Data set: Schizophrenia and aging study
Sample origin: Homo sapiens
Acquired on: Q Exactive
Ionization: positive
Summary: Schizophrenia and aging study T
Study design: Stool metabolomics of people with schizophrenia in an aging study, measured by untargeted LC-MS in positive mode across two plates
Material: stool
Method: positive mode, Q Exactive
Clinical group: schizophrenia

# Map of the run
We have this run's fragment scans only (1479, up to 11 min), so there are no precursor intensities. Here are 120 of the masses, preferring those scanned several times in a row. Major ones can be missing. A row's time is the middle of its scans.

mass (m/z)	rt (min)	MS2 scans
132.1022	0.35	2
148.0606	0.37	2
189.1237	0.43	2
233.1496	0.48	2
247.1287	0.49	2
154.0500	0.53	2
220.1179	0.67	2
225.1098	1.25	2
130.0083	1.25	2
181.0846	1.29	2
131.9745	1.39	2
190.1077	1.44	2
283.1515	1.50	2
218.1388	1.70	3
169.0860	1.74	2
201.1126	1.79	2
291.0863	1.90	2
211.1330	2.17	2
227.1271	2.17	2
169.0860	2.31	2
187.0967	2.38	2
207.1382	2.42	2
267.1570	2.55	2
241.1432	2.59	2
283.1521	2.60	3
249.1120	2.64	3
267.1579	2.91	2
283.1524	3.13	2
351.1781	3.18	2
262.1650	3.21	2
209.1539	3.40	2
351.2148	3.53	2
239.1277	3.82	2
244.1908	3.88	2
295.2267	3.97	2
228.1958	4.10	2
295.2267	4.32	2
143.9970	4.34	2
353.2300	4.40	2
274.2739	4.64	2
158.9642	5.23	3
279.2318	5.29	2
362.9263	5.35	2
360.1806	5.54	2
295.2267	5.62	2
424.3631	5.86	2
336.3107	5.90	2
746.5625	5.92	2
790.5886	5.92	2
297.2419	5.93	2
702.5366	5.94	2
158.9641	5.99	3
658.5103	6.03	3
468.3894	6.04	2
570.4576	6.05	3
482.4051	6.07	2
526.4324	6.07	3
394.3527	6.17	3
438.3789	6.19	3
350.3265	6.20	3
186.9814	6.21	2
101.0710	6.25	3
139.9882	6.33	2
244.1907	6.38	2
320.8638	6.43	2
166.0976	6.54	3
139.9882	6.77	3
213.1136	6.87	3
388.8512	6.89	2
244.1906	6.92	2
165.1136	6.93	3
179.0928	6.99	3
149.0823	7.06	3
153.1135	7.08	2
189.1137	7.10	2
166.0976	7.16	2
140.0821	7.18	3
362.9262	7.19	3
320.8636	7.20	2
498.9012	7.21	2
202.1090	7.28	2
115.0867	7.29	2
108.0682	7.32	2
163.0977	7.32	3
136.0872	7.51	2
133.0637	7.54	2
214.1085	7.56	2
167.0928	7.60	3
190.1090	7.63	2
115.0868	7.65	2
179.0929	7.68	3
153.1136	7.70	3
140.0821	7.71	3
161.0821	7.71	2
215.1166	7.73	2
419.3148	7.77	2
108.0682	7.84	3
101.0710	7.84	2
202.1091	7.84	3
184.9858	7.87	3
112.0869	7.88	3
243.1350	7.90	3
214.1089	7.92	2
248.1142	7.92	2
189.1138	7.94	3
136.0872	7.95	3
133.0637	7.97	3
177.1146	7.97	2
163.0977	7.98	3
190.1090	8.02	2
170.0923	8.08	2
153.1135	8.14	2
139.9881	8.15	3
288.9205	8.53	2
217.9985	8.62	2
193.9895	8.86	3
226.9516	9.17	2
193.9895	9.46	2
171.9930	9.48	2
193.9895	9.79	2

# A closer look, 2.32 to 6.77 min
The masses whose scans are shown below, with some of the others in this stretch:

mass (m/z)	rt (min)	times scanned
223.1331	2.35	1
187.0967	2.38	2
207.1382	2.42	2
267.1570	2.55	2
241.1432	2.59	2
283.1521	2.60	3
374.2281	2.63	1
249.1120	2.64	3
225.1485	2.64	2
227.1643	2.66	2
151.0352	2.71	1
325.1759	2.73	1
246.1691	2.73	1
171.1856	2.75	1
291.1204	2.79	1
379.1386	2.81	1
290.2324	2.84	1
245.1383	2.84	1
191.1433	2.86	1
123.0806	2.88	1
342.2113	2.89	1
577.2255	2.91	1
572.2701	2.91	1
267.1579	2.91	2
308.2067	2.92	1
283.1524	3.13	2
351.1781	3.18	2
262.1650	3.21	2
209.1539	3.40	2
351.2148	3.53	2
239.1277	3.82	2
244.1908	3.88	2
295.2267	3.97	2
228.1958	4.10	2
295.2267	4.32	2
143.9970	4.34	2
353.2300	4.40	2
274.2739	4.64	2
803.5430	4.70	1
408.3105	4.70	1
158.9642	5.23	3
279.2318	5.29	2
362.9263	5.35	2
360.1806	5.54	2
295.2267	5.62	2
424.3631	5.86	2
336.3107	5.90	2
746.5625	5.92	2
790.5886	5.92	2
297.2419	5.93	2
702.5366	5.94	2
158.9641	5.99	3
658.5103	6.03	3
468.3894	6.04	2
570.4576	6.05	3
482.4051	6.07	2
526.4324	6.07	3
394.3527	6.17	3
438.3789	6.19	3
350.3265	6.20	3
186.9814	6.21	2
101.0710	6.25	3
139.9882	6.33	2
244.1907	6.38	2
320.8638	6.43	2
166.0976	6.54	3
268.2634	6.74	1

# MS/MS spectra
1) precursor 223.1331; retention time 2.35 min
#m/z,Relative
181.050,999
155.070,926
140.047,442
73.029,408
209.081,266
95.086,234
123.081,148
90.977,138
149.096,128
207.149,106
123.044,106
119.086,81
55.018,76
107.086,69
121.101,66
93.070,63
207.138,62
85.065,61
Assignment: Composition C13H19O3+; not identified further.
Peaks: 55.018: C3H3O+ (loss of C10H16O2); 73.029: C3H5O2+ (loss of C10H14O); 85.065: C5H9O+ (loss of C8H10O2); 93.070: C7H9+ (loss of C6H10O3); 95.086: C7H11+ (loss of C6H8O3); 107.086: C8H11+ (loss of C5H8O3); 119.086: C9H11+ (loss of C4H8O3); 121.101: C9H13+ (loss of C4H6O3); 123.044: C7H7O2+ (loss of C6H12O); 123.081: C8H11O+ (loss of C5H8O2); 140.047: C7H8O3+•; 149.096: C10H13O+ (loss of C3H6O2); 155.070: C8H11O3+ (loss of C5H8)

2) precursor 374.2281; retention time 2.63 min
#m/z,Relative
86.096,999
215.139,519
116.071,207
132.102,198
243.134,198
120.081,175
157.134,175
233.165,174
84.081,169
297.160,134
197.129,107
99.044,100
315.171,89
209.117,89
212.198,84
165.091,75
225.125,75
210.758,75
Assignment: Ion formula probably C17H32N3O6+.
Peaks: 84.081: C5H10N+; 86.096: C5H12N+; 99.044: C5H7O2+; 116.071: C5H10NO2+; 120.081: C8H10N+; 132.102: C6H14NO2+; 157.134: C8H17N2O+; 165.091: C10H13O2+; 197.129: C10H17N2O2+ (loss of C7H15NO4); 209.117: C12H17O3+ (loss of C5H15N3O3); 215.139: C10H19N2O3+ (loss of C7H13NO3); 233.165: C14H21N2O+; 243.134: C11H19N2O4+ (loss of C6H13NO2)
Structure candidates for C17H31N3O6 [M+H]+, most likely first: Leu-Glu-Leu, CC(C)CC(N)C(=O)NC(CCC(=O)O)C(=O)NC(CC(C)C)C(=O)O (10%); Ile-Glu-Ile, CCC(C)C(N)C(=O)NC(CCC(=O)O)C(=O)NC(C(=O)O)C(C)CC (7%); Leu-Glu-Ile, CCC(C)C(NC(=O)C(CCC(=O)O)NC(=O)C(N)CC(C)C)C(=O)O (5%); Glu-Ile-Leu, CCC(C)C(NC(=O)C(N)CCC(=O)O)C(=O)NC(CC(C)C)C(=O)O (5%); none of these (73%)

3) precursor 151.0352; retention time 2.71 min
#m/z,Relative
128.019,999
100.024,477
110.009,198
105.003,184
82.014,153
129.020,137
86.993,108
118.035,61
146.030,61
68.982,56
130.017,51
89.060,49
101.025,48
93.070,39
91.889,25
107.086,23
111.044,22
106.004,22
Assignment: Likely magnesium adduct ion: MgC5H7N2O2+.

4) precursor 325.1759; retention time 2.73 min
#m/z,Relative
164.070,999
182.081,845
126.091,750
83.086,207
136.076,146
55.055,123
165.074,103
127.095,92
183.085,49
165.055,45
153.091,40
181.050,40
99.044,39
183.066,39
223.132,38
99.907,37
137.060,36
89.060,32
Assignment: Ion formula probably C16H25N2O5+.
Peaks: 55.055: C4H7+; 83.086: C6H11+; 126.091: C7H12NO+ (loss of C9H13NO4); 136.076: C8H10NO+ (loss of C8H15NO4); 153.091: C9H13O2+ (loss of C7H12N2O3); 164.070: C9H10NO2+ (loss of C7H15NO3); 165.055: C9H9O3+ (loss of C7H16N2O2); 182.081: C9H12NO3+ (loss of C7H13NO2)

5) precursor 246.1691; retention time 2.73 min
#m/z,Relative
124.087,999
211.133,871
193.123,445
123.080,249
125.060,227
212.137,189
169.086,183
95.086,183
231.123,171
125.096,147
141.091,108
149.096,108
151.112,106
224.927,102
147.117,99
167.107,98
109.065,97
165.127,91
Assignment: Ion C12H24NO4+, likely [M+NH4]+ of C12H20O4; structure open.
Peaks: 95.086: C7H11+ (loss of C5H13NO4); 109.065: C7H9O+; 123.080: C8H11O+; 125.060: C7H9O2+; 125.096: C8H13O+ (loss of C4H11NO3); 141.091: C8H13O2+ (loss of C4H11NO2); 147.117: C11H15+; 149.096: C10H13O+; 151.112: C10H15O+; 165.127: C11H17O+; 167.107: C10H15O2+; 169.086: C9H13O3+; 193.123: C12H17O2+ (loss of 2 H2O + NH3); 211.133: C12H19O3+ (loss of H2O + NH3)

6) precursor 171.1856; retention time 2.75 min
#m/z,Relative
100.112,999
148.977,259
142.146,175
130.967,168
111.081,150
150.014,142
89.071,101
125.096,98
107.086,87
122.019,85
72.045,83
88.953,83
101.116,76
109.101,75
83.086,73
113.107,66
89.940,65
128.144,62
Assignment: Ion C10H23N2+, likely [M+H]+ of C10H22N2; structure open.
Peaks: 83.086: C6H11+ (loss of C4H12N2); 100.112: C6H14N+ (loss of C4H9N); 113.107: C6H13N2+ (loss of C4H10); 128.144: C8H18N+ (loss of C2H5N)

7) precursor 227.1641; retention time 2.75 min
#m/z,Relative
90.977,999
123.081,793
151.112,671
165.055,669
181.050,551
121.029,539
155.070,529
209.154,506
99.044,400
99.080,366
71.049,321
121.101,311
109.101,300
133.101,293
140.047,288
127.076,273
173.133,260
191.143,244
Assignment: Ion C13H23O3+, likely [M+H]+ of C13H22O3; structure open.
Peaks: 71.049: C4H7O+ (loss of C9H16O2); 99.044: C5H7O2+ (loss of C8H16O); 99.080: C6H11O+ (loss of C7H12O2); 109.101: C8H13+ (loss of C5H10O3); 121.101: C9H13+ (loss of C4H10O3); 123.081: C8H11O+ (loss of C5H12O2); 127.076: C7H11O2+ (loss of C6H12O); 133.101: C10H13+; 151.112: C10H15O+ (loss of C3H8O2); 155.070: C8H11O3+ (loss of C5H12); 173.133: C13H17+ (loss of 3 H2O); 191.143: C13H19O+ (loss of 2 H2O); 209.154: C13H21O2+ (loss of H2O)

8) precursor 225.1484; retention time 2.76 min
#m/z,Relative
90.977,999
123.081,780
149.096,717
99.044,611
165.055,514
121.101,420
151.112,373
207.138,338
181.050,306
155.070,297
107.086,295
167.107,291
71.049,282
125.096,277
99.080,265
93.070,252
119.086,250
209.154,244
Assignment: Ion C13H21O3+, likely [M+H]+ of C13H20O3; structure open.
Peaks: 71.049: C4H7O+ (loss of C9H14O2); 93.070: C7H9+ (loss of C6H12O3); 99.044: C5H7O2+ (loss of C8H14O); 99.080: C6H11O+ (loss of C7H10O2); 107.086: C8H11+ (loss of C5H10O3); 119.086: C9H11+ (loss of C4H10O3); 121.101: C9H13+ (loss of C4H8O3); 123.081: C8H11O+ (loss of C5H10O2); 125.096: C8H13O+ (loss of C5H8O2); 149.096: C10H13O+ (loss of C3H8O2); 151.112: C10H15O+ (loss of C3H6O2); 155.070: C8H11O3+ (loss of C5H10); 167.107: C10H15O2+ (loss of C3H6O); 207.138: C13H19O2+ (loss of H2O)

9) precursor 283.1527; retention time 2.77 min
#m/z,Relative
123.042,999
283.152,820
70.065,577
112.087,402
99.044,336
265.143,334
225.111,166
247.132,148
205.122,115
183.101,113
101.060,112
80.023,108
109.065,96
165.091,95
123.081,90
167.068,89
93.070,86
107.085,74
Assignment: Precursor loses H2O to 265.143, 2 H2O to 247.132. By mass alone: 123.081 C8H11O+, 112.087 C5H10N3+, 109.065 C7H9O+, 107.085 C8H11+, 101.060 C5H9O2+, 99.044 C5H7O2+, 93.070 C7H9+, 70.065 C4H8N+. Possible markers: 70.065 (proline immonium). No confident formula. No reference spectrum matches.

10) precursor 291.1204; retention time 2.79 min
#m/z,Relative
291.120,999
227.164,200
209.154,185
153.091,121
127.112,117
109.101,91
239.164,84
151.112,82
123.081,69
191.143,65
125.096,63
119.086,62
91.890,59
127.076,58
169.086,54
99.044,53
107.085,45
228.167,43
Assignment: Ion formula probably C14H20NaO5+.
Peaks: 99.044: C5H7O2+ (loss of C9H13NaO3); 107.085: C8H11+ (loss of C6H9NaO5); 109.101: C8H13+ (loss of C6H7NaO5); 119.086: C9H11+ (loss of C5H9NaO5); 123.081: C8H11O+ (loss of C6H9NaO4); 125.096: C8H13O+ (loss of C6H7NaO4); 127.076: C7H11O2+ (loss of C7H9NaO3); 127.112: C8H15O+ (loss of C6H5NaO4); 151.112: C10H15O+ (loss of C4H5NaO4); 153.091: C9H13O2+ (loss of C5H7NaO3); 169.086: C9H13O3+ (loss of C5H7NaO2); 291.120: C14H20NaO5+ (precursor)

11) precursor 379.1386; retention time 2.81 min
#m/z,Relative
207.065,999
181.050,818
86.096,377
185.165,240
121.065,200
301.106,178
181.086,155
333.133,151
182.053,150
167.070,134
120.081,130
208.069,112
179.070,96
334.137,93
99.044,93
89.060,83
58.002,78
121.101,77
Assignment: Precursor loses CH2O2 to 333.133. By mass alone: 121.101 C9H13+, 121.065 C8H9O+, 120.081 C8H10N+, 99.044 C5H7O2+, 89.060 C4H9O2+, 86.096 C5H12N+. Possible markers: 86.096 (leucine or isoleucine immonium). No confident formula. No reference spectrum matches.

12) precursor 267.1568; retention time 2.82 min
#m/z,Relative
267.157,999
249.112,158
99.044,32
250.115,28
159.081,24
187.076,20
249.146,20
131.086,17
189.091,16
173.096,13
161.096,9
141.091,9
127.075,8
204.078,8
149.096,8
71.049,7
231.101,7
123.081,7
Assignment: Ion formula probably C13H24NaO4+. This ion alone may not settle the call.

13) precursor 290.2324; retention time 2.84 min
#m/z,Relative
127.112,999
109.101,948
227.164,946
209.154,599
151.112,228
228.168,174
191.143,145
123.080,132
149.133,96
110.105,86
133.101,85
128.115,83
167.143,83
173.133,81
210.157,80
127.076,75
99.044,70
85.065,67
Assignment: Ion C15H32NO4+, likely [M+NH4]+ of C15H28O4; structure open.
Peaks: 85.065: C5H9O+; 99.044: C5H7O2+; 109.101: C8H13+; 123.080: C8H11O+; 127.076: C7H11O2+; 127.112: C8H15O+ (loss of C7H17NO3); 133.101: C10H13+; 149.133: C11H17+; 151.112: C10H15O+; 173.133: C13H17+; 191.143: C13H19O+; 209.154: C13H21O2+; 227.164: C13H23O3+

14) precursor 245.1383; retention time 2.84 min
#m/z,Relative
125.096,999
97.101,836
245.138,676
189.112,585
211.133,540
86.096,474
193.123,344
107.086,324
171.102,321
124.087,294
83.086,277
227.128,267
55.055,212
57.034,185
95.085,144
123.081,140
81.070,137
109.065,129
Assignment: Precursor loses H2O to 227.128, C6H10O5 to 83.086. By mass alone: 171.102 C9H15O3+, 125.096 C8H13O+, 124.087 C6H10N3+, 123.081 C8H11O+, 109.065 C7H9O+, 107.086 C8H11+, 97.101 C7H13+, 95.085 C7H11+, 86.096 C5H12N+, 83.086 C6H11+, 81.070 C6H9+, 57.034 C3H5O+, 55.055 C4H7+. Possible markers: 86.096 (leucine or isoleucine immonium). No confident formula. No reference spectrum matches.

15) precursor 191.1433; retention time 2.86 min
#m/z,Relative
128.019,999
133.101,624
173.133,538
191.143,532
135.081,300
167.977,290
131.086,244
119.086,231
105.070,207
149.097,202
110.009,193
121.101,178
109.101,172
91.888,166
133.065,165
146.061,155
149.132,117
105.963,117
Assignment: Composition C13H19O+; not identified further.
Peaks: 105.070: C8H9+ (loss of C5H10O); 109.101: C8H13+ (loss of C5H6O); 119.086: C9H11+ (loss of C4H8O); 121.101: C9H13+ (loss of C4H6O); 131.086: C10H11+ (loss of C3H8O); 133.065: C9H9O+ (loss of C4H10); 133.101: C10H13+ (loss of C3H6O); 135.081: C9H11O+ (loss of C4H8); 149.097: C10H13O+ (loss of C3H6); 149.132: C11H17+ (loss of C2H2O); 173.133: C13H17+ (loss of H2O); 191.143: C13H19O+ (precursor)

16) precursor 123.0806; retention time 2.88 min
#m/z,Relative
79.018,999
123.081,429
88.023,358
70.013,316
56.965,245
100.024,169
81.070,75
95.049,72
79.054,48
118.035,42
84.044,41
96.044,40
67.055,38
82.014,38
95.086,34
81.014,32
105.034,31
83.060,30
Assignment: Ion C8H11O+, likely [M+H]+ of C8H10O; structure open.

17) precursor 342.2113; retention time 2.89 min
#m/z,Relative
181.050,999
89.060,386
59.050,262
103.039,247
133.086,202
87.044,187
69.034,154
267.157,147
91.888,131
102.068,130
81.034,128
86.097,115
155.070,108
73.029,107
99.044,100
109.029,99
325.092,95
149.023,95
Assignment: By mass alone: 155.070 C8H11O3+, 133.086 C6H13O3+, 109.029 C6H5O2+, 103.039 C4H7O3+, 99.044 C5H7O2+, 89.060 C4H9O2+, 87.044 C4H7O2+, 86.097 C5H12N+, 81.034 C5H5O+, 73.029 C3H5O2+, 69.034 C4H5O+, 59.050 C3H7O+. Possible markers: 133.086 (polyethylene glycol unit), 89.060 (polyethylene glycol unit). No confident formula. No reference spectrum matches.

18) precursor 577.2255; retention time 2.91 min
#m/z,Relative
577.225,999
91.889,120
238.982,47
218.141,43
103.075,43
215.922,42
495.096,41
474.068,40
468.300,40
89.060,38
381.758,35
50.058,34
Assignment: Ion formula probably C27H38NaO12+. A better scan would help confirm this.

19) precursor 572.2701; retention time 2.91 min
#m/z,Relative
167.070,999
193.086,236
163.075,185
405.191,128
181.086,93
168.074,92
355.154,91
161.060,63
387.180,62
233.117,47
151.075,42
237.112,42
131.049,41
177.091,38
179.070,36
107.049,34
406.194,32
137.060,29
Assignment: Tentatively Ssioriside, COc1cc(CC(CO)C(COC2OCC(O)C(O)C2O)Cc2cc(OC)c(O)c(OC)c2)cc(OC)c1O or a related isomer (C27H38O12, [M+NH4]+). Class: Lignan glycosides.
Peaks: 131.049: C9H7O+; 151.075: C9H11O2+; 161.060: C10H9O2+; 163.075: C10H11O2+; 167.070: C9H11O3+; 181.086: C10H13O3+; 193.086: C11H13O3+; 233.117: C14H17O3+; 237.112: C13H17O4+; 405.191: C22H29O7+ (loss of C5H13NO5)

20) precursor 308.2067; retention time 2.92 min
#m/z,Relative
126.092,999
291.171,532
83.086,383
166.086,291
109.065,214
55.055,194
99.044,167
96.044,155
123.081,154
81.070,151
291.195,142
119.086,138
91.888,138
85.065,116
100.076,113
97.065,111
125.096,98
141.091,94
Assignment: Ion formula probably C14H30NO6+. A better scan would help confirm this.
Peaks: 55.055: C4H7+; 81.070: C6H9+; 83.086: C6H11+; 85.065: C5H9O+; 96.044: C5H6NO+; 97.065: C6H9O+; 99.044: C5H7O2+; 100.076: C5H10NO+; 109.065: C7H9O+; 119.086: C9H11+; 123.081: C8H11O+; 125.096: C8H13O+; 126.092: C7H12NO+; 141.091: C8H13O2+; 166.086: C9H12NO2+

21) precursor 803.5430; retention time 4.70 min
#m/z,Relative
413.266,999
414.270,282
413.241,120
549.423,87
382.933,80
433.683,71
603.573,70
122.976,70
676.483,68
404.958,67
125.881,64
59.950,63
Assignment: Ion formula probably C48H76NaO8+.
Peaks: 413.266: C24H38NaO4+

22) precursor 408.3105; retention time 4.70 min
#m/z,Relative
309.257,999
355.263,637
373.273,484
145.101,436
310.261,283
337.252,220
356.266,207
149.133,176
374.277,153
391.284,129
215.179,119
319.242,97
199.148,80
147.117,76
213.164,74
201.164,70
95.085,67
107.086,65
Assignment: Level 3: C24H38O4 | [M+NH4]+ | 12-Ketolithocholic acid or isomer | CC(CCC(=O)O)C1CCC2C3CCC4CC(O)CCC4(C)C3CC(=O)C12C.
Peaks: 95.085: C7H11+; 107.086: C8H11+; 145.101: C11H13+; 147.117: C11H15+; 149.133: C11H17+; 199.148: C15H19+; 201.164: C15H21+; 213.164: C16H21+; 215.179: C16H23+ (loss of C8H19NO4); 309.257: C23H33+; 337.252: C24H33O+; 355.263: C24H35O2+ (loss of 2 H2O + NH3); 373.273: C24H37O3+ (loss of H2O + NH3); 391.284: C24H39O4+ (loss of NH3)

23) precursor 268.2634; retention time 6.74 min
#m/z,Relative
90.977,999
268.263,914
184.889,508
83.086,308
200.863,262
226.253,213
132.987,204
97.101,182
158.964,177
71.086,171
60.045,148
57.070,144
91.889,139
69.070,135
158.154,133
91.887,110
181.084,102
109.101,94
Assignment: Ion formula probably C17H34NO+. A better scan would help confirm this. Much of the strong signal is not assigned to this ion.

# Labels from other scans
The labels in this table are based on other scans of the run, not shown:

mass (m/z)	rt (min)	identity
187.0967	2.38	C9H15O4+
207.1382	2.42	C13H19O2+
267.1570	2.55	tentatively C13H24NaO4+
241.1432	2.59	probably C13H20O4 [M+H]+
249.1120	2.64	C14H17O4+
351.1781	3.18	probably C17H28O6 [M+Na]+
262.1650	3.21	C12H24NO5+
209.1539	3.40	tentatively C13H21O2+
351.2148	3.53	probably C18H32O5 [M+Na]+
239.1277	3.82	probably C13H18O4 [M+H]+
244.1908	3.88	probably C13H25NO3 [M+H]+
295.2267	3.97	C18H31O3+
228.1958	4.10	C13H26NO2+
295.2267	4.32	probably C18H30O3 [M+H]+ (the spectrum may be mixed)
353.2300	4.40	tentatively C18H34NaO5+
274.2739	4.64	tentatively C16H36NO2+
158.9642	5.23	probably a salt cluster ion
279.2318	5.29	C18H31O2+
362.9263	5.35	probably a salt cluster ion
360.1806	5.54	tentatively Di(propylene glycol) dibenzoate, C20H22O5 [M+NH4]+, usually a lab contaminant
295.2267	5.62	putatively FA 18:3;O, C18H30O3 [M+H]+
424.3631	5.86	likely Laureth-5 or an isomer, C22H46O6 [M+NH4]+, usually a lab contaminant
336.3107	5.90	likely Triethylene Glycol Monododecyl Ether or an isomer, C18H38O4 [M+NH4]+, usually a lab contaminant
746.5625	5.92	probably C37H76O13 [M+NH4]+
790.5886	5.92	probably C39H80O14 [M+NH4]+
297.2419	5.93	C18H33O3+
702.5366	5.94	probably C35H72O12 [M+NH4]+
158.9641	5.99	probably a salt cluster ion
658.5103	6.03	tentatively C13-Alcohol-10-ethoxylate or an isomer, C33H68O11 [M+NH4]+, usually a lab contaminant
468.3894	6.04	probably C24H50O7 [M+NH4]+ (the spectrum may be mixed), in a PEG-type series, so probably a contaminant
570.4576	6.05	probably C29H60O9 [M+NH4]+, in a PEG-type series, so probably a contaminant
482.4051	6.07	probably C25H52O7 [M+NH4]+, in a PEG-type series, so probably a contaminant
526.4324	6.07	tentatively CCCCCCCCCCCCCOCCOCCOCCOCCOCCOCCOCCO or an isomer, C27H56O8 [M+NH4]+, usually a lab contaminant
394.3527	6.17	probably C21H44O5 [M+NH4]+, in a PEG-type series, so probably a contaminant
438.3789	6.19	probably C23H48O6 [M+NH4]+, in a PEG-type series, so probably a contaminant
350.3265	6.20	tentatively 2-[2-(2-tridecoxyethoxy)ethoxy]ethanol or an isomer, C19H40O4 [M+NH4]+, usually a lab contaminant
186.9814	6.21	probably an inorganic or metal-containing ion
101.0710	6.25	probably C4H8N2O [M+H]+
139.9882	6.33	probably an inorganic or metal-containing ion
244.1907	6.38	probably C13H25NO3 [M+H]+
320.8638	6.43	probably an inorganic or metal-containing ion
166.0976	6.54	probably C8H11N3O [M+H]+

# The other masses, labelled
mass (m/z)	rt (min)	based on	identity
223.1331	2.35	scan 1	C13H19O3+
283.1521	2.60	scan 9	not assigned
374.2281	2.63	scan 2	tentatively C17H32N3O6+
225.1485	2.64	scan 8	probably C13H20O3 [M+H]+
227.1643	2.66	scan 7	probably C13H22O3 [M+H]+
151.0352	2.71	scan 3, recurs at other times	probably a magnesium adduct ion (perhaps background, or a peak's tail)
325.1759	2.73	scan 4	tentatively C16H25N2O5+
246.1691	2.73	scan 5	probably C12H20O4 [M+NH4]+
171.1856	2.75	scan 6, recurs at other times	probably C10H22N2 [M+H]+ (perhaps background, or a peak's tail)
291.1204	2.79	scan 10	tentatively C14H20NaO5+
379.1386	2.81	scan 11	not assigned
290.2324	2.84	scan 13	probably C15H28O4 [M+NH4]+
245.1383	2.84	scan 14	not assigned
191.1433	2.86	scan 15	C13H19O+
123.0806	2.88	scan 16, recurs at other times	probably C8H10O [M+H]+ (perhaps background, or a peak's tail)
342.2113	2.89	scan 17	not assigned
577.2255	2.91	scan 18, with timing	probably [M+Na]+ of the molecule that gives 572.2701 (tentatively Ssioriside or an isomer)
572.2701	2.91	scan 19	tentatively Ssioriside or an isomer, C27H38O12 [M+NH4]+
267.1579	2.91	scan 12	tentatively C13H24NaO4+
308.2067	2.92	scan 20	tentatively C14H30NO6+
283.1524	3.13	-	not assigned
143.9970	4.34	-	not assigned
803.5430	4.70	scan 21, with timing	probably [2M+Na]+ of the molecule that gives 408.3105 (tentatively 12-Ketolithocholic acid or an isomer)
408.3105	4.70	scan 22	tentatively 12-Ketolithocholic acid or an isomer, C24H38O4 [M+NH4]+
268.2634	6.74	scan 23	tentatively C17H34NO+ (the spectrum may be mixed)

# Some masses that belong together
- At 2.91 min, 2 masses probably come from one molecule, tentatively Ssioriside or an isomer (C27H38O12): 572.2701 [M+NH4]+ and 577.2255 [M+Na]+.
- At 4.70 min, 2 masses probably come from one molecule, tentatively 12-Ketolithocholic acid or an isomer (C24H38O4): 408.3105 [M+NH4]+ and 803.5430 [2M+Na]+.